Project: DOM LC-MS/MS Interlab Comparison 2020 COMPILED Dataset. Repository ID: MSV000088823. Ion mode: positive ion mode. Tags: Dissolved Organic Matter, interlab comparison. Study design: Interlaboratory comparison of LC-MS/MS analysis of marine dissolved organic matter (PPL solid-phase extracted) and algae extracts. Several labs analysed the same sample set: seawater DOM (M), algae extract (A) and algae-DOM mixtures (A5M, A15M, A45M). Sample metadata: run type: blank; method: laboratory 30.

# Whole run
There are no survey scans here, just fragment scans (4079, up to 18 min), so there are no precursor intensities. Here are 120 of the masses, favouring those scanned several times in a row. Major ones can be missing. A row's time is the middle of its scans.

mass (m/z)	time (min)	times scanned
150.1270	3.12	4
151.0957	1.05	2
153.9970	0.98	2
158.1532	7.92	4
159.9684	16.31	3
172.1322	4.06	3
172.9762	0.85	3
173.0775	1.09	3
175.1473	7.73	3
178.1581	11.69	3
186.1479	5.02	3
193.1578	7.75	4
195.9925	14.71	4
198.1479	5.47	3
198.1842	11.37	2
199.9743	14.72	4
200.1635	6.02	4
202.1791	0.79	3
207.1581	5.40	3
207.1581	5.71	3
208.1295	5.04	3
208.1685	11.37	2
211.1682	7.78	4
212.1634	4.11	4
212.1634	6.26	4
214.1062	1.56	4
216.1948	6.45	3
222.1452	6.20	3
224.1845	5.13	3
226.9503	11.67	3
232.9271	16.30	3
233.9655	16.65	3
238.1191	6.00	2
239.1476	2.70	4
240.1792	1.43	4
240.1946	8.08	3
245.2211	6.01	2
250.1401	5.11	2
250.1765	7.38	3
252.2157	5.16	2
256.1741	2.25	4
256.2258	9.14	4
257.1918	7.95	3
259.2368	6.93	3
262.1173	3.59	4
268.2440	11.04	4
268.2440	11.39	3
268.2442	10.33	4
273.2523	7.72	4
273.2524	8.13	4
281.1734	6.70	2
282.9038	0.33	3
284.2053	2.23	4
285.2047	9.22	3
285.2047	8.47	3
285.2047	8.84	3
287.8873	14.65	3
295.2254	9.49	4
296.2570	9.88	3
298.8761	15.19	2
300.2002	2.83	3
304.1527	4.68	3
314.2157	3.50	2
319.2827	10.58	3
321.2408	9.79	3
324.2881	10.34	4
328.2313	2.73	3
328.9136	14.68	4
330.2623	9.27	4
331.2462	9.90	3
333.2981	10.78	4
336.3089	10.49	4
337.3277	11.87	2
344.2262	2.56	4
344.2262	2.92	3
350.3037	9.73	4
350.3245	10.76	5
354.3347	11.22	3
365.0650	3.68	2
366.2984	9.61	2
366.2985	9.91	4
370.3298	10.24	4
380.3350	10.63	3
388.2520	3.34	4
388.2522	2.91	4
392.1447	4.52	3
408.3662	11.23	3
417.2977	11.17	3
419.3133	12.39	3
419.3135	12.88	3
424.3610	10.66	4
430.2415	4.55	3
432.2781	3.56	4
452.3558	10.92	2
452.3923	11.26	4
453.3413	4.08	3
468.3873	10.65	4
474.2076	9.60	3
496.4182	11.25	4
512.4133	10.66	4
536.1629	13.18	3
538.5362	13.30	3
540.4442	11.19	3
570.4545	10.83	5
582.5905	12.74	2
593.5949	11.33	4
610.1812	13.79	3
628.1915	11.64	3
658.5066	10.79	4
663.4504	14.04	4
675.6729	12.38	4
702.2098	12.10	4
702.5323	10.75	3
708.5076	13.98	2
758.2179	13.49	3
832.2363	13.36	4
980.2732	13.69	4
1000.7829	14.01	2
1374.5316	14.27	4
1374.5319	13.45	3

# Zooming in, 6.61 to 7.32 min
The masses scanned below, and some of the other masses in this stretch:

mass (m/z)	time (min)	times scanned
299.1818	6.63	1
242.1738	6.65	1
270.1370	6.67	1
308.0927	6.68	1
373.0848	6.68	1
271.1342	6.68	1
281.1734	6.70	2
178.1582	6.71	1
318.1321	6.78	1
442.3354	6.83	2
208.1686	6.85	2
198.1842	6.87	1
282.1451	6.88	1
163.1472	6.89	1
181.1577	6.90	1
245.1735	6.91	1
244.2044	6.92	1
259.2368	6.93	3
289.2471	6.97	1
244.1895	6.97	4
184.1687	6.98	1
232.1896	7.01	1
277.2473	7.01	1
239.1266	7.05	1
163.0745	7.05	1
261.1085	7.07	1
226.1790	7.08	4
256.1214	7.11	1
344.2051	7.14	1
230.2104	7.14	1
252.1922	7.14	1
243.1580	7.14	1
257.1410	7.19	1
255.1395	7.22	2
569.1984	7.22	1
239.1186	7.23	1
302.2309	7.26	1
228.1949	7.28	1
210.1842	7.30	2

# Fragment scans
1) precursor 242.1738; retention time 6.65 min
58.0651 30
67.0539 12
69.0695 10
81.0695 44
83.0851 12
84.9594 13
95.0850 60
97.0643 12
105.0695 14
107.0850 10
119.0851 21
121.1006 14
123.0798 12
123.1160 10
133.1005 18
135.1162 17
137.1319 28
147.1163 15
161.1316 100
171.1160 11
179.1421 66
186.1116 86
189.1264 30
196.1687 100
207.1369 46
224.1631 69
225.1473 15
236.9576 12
Ion C13H24NO3+, likely [M+H]+ of C13H23NO3; structure open. Estimated probability 0.89.
Fragment ions: 58.0651: C3H8N+ | 67.0539: C5H7+ | 69.0695: C5H9+ | 81.0695: C6H9+ | 83.0851: C6H11+ | 95.0850: C7H11+ | 97.0643: C6H9O+ | 105.0695: C8H9+ | 107.0850: C8H11+ | 119.0851: C9H11+ | 121.1006: C9H13+ | 123.0798: C8H11O+ | 123.1160: C9H15+ | 133.1005: C10H13+ | 135.1162: C10H15+ | 137.1319: C10H17+ | 147.1163: C11H15+ | 161.1316: C12H17+ | 171.1160: C13H15+ | 179.1421: C12H19O+ | 186.1116: C9H16NO3+ | 189.1264: C13H17O+ | 196.1687: C12H22NO+ | 207.1369: C13H19O2+ | 224.1631: C13H22NO2+ | 225.1473: C13H21O3+

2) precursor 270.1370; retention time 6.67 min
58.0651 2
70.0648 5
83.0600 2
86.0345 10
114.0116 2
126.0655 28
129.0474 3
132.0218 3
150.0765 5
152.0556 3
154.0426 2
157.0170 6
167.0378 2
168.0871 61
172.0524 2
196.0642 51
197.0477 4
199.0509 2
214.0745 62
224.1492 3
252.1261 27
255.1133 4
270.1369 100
Ion C11H20N5OS+, likely [M+H]+ of C11H19N5OS; structure open. Estimated probability 0.99. Likely class: Triazines.
Fragment ions: 70.0648: C4H8N+ | 126.0655: C5H8N3O+ | 129.0474: C5H9N2S+ | 132.0218: C3H6N3OS+ | 150.0765: C6H8N5+ | 152.0556: C5H6N5O+ | 157.0170: C4H5N4OS+ | 168.0871: C6H10N5O+ | 196.0642: C7H10N5S+ | 197.0477: C7H9N4OS+ | 214.0745: C7H12N5OS+ | 224.1492: C10H18N5O+ | 252.1261: C11H18N5S+ | 270.1369: C11H20N5OS+ (precursor)
Candidates for C11H19N5OS [M+H]+, with the chance of each: CS(=O)c1nc(NC2CC2)nc(NC(C)(C)C)n1 (49%) | something else (51%)

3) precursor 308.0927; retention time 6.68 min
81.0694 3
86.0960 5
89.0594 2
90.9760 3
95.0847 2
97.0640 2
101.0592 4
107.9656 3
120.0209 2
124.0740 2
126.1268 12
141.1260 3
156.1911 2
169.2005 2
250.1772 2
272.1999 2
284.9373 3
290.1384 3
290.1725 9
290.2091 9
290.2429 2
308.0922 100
Elutes with scan 2, and the two masses fit one molecule, C11H19N5OS, as [M+H]+ there and [M+K]+ here. The ion is then C11H19KN5OS+.

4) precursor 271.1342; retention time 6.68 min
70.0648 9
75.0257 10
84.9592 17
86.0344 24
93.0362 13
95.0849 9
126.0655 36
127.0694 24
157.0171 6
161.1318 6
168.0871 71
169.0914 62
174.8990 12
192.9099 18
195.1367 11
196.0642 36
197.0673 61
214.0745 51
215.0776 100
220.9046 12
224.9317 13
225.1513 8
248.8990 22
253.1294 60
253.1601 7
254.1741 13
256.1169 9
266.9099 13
Small ions: 168.0871 C6H10N5O+, 161.1318 C12H17+, 126.0655 C5H8N3O+, 95.0849 C7H11+, 70.0648 C4H8N+.

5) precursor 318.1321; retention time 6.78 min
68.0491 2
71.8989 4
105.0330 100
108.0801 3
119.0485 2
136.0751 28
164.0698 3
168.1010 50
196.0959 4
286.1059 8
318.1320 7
Ion C17H20NO5+, likely [M+H]+ of C17H19NO5; structure open. Estimated probability 0.98.
Fragment ions: 105.0330: C7H5O+ | 136.0751: C8H10NO+ | 168.1010: C9H14NO2+ | 286.1059: C16H16NO4+ | 318.1320: C17H20NO5+ (precursor)
Candidates for C17H19NO5 [M+H]+, with the chance of each: COC(=O)C1C(OC(=O)c2ccccc2)CC2CCC1N2C=O (25%) | something else (75%)

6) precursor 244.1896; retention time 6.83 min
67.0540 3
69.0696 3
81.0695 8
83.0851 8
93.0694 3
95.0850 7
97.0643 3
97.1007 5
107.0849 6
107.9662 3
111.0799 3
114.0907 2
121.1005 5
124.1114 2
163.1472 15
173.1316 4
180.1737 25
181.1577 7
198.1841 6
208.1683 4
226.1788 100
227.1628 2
Ion C13H26NO3+, likely [M+H]+ of C13H25NO3; structure open. Estimated probability 0.99. Likely class: Fatty Acyls.
Fragment ions: 81.0695: C6H9+ | 83.0851: C6H11+ | 95.0850: C7H11+ | 97.1007: C7H13+ | 107.0849: C8H11+ | 121.1005: C9H13+ | 163.1472: C12H19+ | 173.1316: C13H17+ | 180.1737: C12H22N+ | 181.1577: C12H21O+ | 198.1841: C12H24NO+ | 226.1788: C13H24NO2+
Candidates for C13H25NO3 [M+H]+, with the chance of each: 13-amino-13-oxotridecanoic acid, NC(=O)CCCCCCCCCCCC(=O)O (in silico) (21%) | something else (79%)

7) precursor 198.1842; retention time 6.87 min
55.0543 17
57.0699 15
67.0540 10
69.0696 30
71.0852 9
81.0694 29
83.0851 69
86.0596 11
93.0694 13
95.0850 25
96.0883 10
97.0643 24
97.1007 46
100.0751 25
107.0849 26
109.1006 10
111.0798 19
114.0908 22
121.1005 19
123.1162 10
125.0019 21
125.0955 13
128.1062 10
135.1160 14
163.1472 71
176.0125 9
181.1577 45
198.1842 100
Ion formula C12H24NO+; adduct and structure open. Estimated probability 1.00.
Fragment ions: 55.0543: C4H7+ | 57.0699: C4H9+ | 67.0540: C5H7+ | 69.0696: C5H9+ | 71.0852: C5H11+ | 81.0694: C6H9+ | 83.0851: C6H11+ | 86.0596: C4H8NO+ | 93.0694: C7H9+ | 95.0850: C7H11+ | 97.0643: C6H9O+ | 97.1007: C7H13+ | 100.0751: C5H10NO+ | 107.0849: C8H11+ | 109.1006: C8H13+ | 111.0798: C7H11O+ | 114.0908: C6H12NO+ | 121.1005: C9H13+ | 123.1162: C9H15+ | 125.0955: C8H13O+ | 128.1062: C7H14NO+ | 135.1160: C10H15+ | 163.1472: C12H19+ | 181.1577: C12H21O+ | 198.1842: C12H24NO+ (precursor)

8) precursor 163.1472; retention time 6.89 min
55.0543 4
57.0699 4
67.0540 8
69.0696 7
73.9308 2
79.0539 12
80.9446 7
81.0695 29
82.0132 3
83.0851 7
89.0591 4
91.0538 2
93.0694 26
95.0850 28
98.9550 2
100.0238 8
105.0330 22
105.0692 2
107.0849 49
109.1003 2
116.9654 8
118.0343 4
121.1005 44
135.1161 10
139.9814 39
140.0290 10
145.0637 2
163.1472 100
Ion formula C12H19+; adduct and structure open. May be an in-source fragment. Estimated probability 0.99.
Fragment ions: 55.0543: C4H7+ | 57.0699: C4H9+ | 67.0540: C5H7+ | 69.0696: C5H9+ | 79.0539: C6H7+ | 81.0695: C6H9+ | 83.0851: C6H11+ | 91.0538: C7H7+ | 93.0694: C7H9+ | 95.0850: C7H11+ | 107.0849: C8H11+ | 121.1005: C9H13+ | 135.1161: C10H15+ | 163.1472: C12H19+ (precursor)

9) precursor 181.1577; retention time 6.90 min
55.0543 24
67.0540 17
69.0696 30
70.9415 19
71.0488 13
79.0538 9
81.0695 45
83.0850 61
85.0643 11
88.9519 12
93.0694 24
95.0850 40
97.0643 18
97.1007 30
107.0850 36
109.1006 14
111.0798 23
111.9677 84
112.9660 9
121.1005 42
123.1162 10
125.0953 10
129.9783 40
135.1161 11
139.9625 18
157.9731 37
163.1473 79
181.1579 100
Ion formula C12H21O+; adduct and structure open. Estimated probability 1.00.
Fragment ions: 55.0543: C4H7+ | 67.0540: C5H7+ | 69.0696: C5H9+ | 71.0488: C4H7O+ | 79.0538: C6H7+ | 81.0695: C6H9+ | 83.0850: C6H11+ | 85.0643: C5H9O+ | 93.0694: C7H9+ | 95.0850: C7H11+ | 97.0643: C6H9O+ | 97.1007: C7H13+ | 107.0850: C8H11+ | 109.1006: C8H13+ | 111.0798: C7H11O+ | 121.1005: C9H13+ | 123.1162: C9H15+ | 125.0953: C8H13O+ | 135.1161: C10H15+ | 163.1473: C12H19+ | 181.1579: C12H21O+ (precursor)

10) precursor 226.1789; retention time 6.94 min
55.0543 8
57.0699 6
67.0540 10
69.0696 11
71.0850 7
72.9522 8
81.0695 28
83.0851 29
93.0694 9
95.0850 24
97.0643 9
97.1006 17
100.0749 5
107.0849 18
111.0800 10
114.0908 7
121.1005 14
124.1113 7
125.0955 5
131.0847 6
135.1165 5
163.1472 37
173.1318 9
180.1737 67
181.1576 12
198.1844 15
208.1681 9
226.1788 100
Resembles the [M+H-H2O]+ spectrum of FA 13:1;O2 (m/z 227.1642); the precursor differs by +HN -O. Ion formula C13H24NO2+. Likely change: O replaced by NH (such as acid to amide). Treat the relationship as a lead only.
Fragment ions: 55.0543: C4H7+ | 57.0699: C4H9+ | 67.0540: C5H7+ | 69.0696: C5H9+ | 71.0850: C5H11+ | 81.0695: C6H9+ | 83.0851: C6H11+ | 93.0694: C7H9+ | 95.0850: C7H11+ | 97.0643: C6H9O+ | 97.1006: C7H13+ | 100.0749: C5H10NO+ | 107.0849: C8H11+ | 111.0800: C7H11O+ | 114.0908: C6H12NO+ | 121.1005: C9H13+ | 124.1113: C8H14N+ | 125.0955: C8H13O+ | 135.1165: C10H15+ | 163.1472: C12H19+ | 180.1737: C12H22N+ | 181.1576: C12H21O+ | 226.1788: C13H24NO2+ (precursor)

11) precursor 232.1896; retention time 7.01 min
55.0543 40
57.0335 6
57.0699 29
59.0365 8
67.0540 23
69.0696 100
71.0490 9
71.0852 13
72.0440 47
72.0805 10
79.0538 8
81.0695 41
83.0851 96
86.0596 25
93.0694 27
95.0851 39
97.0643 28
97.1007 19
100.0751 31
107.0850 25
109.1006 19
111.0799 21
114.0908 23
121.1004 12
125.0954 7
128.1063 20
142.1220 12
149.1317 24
Ion formula C12H26NO3+; adduct and structure open. Estimated probability 0.91.
Fragment ions: 55.0543: C4H7+ | 57.0335: C3H5O+ | 57.0699: C4H9+ | 67.0540: C5H7+ | 69.0696: C5H9+ | 71.0490: C4H7O+ | 71.0852: C5H11+ | 72.0440: C3H6NO+ | 72.0805: C4H10N+ | 79.0538: C6H7+ | 81.0695: C6H9+ | 83.0851: C6H11+ | 86.0596: C4H8NO+ | 93.0694: C7H9+ | 95.0851: C7H11+ | 97.0643: C6H9O+ | 97.1007: C7H13+ | 100.0751: C5H10NO+ | 107.0850: C8H11+ | 109.1006: C8H13+ | 111.0799: C7H11O+ | 114.0908: C6H12NO+ | 121.1004: C9H13+ | 125.0954: C8H13O+ | 128.1063: C7H14NO+ | 142.1220: C8H16NO+ | 149.1317: C11H17+

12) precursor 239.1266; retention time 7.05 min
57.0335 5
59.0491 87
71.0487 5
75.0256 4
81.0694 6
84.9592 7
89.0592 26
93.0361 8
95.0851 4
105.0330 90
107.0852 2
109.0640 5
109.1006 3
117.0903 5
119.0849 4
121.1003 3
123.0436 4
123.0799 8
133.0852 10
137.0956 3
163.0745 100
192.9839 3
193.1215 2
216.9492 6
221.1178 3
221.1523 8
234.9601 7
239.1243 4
Ion C13H19O4+, likely [M+H]+ of C13H18O4; structure open. Estimated probability 0.97. Likely class: Benzene and substituted derivatives.
Fragment ions: 57.0335: C3H5O+ | 59.0491: C3H7O+ | 71.0487: C4H7O+ | 81.0694: C6H9+ | 89.0592: C4H9O2+ | 105.0330: C7H5O+ | 109.0640: C7H9O+ | 117.0903: C6H13O2+ | 123.0799: C8H11O+ | 133.0852: C6H13O3+ | 163.0745: C10H11O2+ | 239.1243: C13H19O4+ (precursor)
Candidates for C13H18O4 [M+H]+, with the chance of each: 1-(2-hydroxypropoxy)propan-2-yl benzoate, CC(O)COCC(C)OC(=O)c1ccccc1 (10%) | something else (90%)

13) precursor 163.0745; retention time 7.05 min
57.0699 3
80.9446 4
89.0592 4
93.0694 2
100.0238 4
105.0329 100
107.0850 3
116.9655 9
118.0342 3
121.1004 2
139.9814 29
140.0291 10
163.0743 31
Ion formula C10H11O2+; adduct and structure open. May be an in-source fragment. Estimated probability 0.94.
Fragment ions: 105.0329: C7H5O+ | 163.0743: C10H11O2+ (precursor)

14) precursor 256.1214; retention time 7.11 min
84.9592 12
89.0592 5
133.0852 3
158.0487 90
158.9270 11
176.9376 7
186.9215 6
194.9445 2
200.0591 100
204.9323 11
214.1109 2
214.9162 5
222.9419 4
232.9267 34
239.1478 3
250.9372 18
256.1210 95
Losses from the precursor: C4H8 to 200.0591. Small ions: 89.0592 C4H9O2+.

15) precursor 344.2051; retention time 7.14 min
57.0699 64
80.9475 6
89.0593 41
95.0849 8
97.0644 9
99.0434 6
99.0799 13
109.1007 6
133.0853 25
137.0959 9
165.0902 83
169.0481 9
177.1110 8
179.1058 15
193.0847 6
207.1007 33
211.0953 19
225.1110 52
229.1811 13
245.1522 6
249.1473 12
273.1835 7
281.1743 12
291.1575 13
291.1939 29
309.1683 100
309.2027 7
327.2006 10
Ion C17H30NO6+, likely [M+NH4]+ of C17H26O6; structure open. Estimated probability 0.97.
Fragment ions: 57.0699: C4H9+ | 89.0593: C4H9O2+ | 95.0849: C7H11+ | 97.0644: C6H9O+ | 99.0434: C5H7O2+ | 99.0799: C6H11O+ | 109.1007: C8H13+ | 133.0853: C6H13O3+ | 137.0959: C9H13O+ | 165.0902: C10H13O2+ | 169.0481: C8H9O4+ | 177.1110: C8H17O4+ | 179.1058: C11H15O2+ | 211.0953: C11H15O4+ | 225.1110: C12H17O4+ | 229.1811: C16H23N+• | 245.1522: C16H21O2+ | 249.1473: C15H21O3+ | 291.1575: C17H23O4+ | 309.1683: C17H25O5+

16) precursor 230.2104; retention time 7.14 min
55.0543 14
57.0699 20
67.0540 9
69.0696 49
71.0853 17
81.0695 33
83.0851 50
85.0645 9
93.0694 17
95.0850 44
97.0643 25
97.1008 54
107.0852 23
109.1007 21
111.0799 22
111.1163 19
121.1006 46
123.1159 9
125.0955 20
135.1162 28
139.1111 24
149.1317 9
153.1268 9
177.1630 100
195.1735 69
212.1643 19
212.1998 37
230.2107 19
Ion formula C13H28NO2+; adduct and structure open. Estimated probability 0.99. Likely class: Fatty Acyls.
Fragment ions: 55.0543: C4H7+ | 57.0699: C4H9+ | 67.0540: C5H7+ | 69.0696: C5H9+ | 71.0853: C5H11+ | 81.0695: C6H9+ | 83.0851: C6H11+ | 85.0645: C5H9O+ | 93.0694: C7H9+ | 95.0850: C7H11+ | 97.0643: C6H9O+ | 97.1008: C7H13+ | 107.0852: C8H11+ | 109.1007: C8H13+ | 111.0799: C7H11O+ | 111.1163: C8H15+ | 121.1006: C9H13+ | 123.1159: C9H15+ | 125.0955: C8H13O+ | 135.1162: C10H15+ | 149.1317: C11H17+ | 153.1268: C10H17O+ | 177.1630: C13H21+ | 195.1735: C13H23O+ | 212.1998: C13H26NO+ | 230.2107: C13H28NO2+ (precursor)

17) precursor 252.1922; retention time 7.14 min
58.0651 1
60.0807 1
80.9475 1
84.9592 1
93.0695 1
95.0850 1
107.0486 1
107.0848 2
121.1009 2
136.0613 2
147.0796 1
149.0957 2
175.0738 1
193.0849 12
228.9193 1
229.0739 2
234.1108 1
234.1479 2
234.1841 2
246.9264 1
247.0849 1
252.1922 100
Ion formula C13H27NNaO2+; adduct and structure open. Another ion of the same compound would help confirm this.

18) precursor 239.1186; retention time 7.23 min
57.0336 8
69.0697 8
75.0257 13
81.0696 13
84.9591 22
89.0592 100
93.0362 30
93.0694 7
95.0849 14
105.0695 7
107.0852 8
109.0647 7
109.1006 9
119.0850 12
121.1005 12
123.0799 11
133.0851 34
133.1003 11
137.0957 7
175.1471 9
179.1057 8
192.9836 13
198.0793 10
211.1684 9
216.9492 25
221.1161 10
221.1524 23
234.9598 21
Small ions: 137.0957 C9H13O+, 133.1003 C10H13+, 123.0799 C8H11O+, 121.1005 C9H13+, 119.0850 C9H11+, 109.1006 C8H13+, 107.0852 C8H11+, 105.0695 C8H9+, 95.0849 C7H11+, 93.0694 C7H9+, 81.0696 C6H9+, 69.0697 C5H9+, 57.0336 C3H5O+.

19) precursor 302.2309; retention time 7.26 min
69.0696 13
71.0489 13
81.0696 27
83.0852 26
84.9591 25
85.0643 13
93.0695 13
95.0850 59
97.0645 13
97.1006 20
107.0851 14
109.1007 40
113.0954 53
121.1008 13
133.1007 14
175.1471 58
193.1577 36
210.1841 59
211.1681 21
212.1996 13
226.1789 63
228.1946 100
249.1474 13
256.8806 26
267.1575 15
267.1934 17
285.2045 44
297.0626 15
Best ion formula, uncertain: C16H32NO4+. Estimated probability 0.89.
Fragment ions: 69.0696: C5H9+ | 71.0489: C4H7O+ | 81.0696: C6H9+ | 83.0852: C6H11+ | 85.0643: C5H9O+ | 93.0695: C7H9+ | 95.0850: C7H11+ | 97.0645: C6H9O+ | 97.1006: C7H13+ | 107.0851: C8H11+ | 109.1007: C8H13+ | 113.0954: C7H13O+ | 121.1008: C9H13+ | 133.1007: C10H13+ | 175.1471: C13H19+ | 193.1577: C13H21O+ | 210.1841: C13H24NO+ | 211.1681: C13H23O2+ | 212.1996: C13H26NO+ | 226.1789: C13H24NO2+ | 228.1946: C13H26NO2+ | 267.1934: C16H27O3+ | 285.2045: C16H29O4+

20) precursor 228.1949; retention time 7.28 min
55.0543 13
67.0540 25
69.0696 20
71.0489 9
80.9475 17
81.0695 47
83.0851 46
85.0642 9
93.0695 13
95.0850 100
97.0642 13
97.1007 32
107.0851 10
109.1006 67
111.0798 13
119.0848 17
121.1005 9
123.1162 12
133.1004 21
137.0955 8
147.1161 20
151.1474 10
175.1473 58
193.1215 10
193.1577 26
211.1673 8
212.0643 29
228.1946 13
Ion formula C13H26NO2+; adduct and structure open. Estimated probability 1.00. Likely class: Fatty Acyls.
Fragment ions: 55.0543: C4H7+ | 67.0540: C5H7+ | 69.0696: C5H9+ | 71.0489: C4H7O+ | 81.0695: C6H9+ | 83.0851: C6H11+ | 85.0642: C5H9O+ | 93.0695: C7H9+ | 95.0850: C7H11+ | 97.0642: C6H9O+ | 97.1007: C7H13+ | 107.0851: C8H11+ | 109.1006: C8H13+ | 111.0798: C7H11O+ | 119.0848: C9H11+ | 121.1005: C9H13+ | 123.1162: C9H15+ | 133.1004: C10H13+ | 147.1161: C11H15+ | 151.1474: C11H19+ | 175.1473: C13H19+ | 193.1577: C13H21O+ | 211.1673: C13H23O2+ | 228.1946: C13H26NO2+ (precursor)

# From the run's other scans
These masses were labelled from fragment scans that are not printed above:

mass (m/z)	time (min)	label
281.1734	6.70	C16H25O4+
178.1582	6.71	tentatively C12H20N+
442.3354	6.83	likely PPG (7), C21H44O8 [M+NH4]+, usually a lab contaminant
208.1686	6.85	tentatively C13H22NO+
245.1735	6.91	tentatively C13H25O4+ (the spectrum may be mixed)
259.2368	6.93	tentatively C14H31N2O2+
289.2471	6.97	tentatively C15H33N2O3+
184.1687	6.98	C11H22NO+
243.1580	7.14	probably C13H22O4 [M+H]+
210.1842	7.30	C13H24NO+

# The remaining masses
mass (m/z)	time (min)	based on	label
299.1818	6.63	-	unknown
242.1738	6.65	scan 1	probably C13H23NO3 [M+H]+
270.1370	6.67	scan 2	probably C11H19N5OS [M+H]+
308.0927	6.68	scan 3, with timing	probably [M+K]+ of the molecule that gives 270.1370 (C11H19N5OS)
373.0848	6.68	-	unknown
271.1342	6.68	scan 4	unknown
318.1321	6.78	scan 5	probably C17H19NO5 [M+H]+
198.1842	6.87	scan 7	C12H24NO+
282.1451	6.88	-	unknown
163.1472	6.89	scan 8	C12H19+
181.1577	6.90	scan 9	C12H21O+
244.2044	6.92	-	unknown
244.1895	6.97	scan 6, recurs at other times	probably C13H25NO3 [M+H]+ (perhaps background, or a peak's tail)
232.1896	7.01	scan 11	C12H26NO3+
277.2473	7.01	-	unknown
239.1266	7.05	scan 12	probably C13H18O4 [M+H]+
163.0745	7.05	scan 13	C10H11O2+
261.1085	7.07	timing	probably [M+Na]+ of the molecule that gives 239.1266 (C13H18O4)
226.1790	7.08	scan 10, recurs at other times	C13H24NO2+ (perhaps background, or a peak's tail)
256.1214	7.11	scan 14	unknown
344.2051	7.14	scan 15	probably C17H26O6 [M+NH4]+
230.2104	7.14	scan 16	C13H28NO2+
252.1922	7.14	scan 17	probably C13H27NNaO2+
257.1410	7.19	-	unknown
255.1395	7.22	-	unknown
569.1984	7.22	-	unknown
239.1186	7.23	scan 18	unknown
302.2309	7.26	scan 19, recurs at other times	tentatively C16H32NO4+ (perhaps background, or a peak's tail)
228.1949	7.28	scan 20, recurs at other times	C13H26NO2+ (perhaps background, or a peak's tail)

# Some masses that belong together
- At 6.67 min, 2 masses probably come from one molecule, C11H19N5OS: 270.1370 [M+H]+ and 308.0927 [M+K]+.
- At 7.05 min, 2 masses probably come from one molecule, C13H18O4: 239.1266 [M+H]+ and 261.1085 [M+Na]+.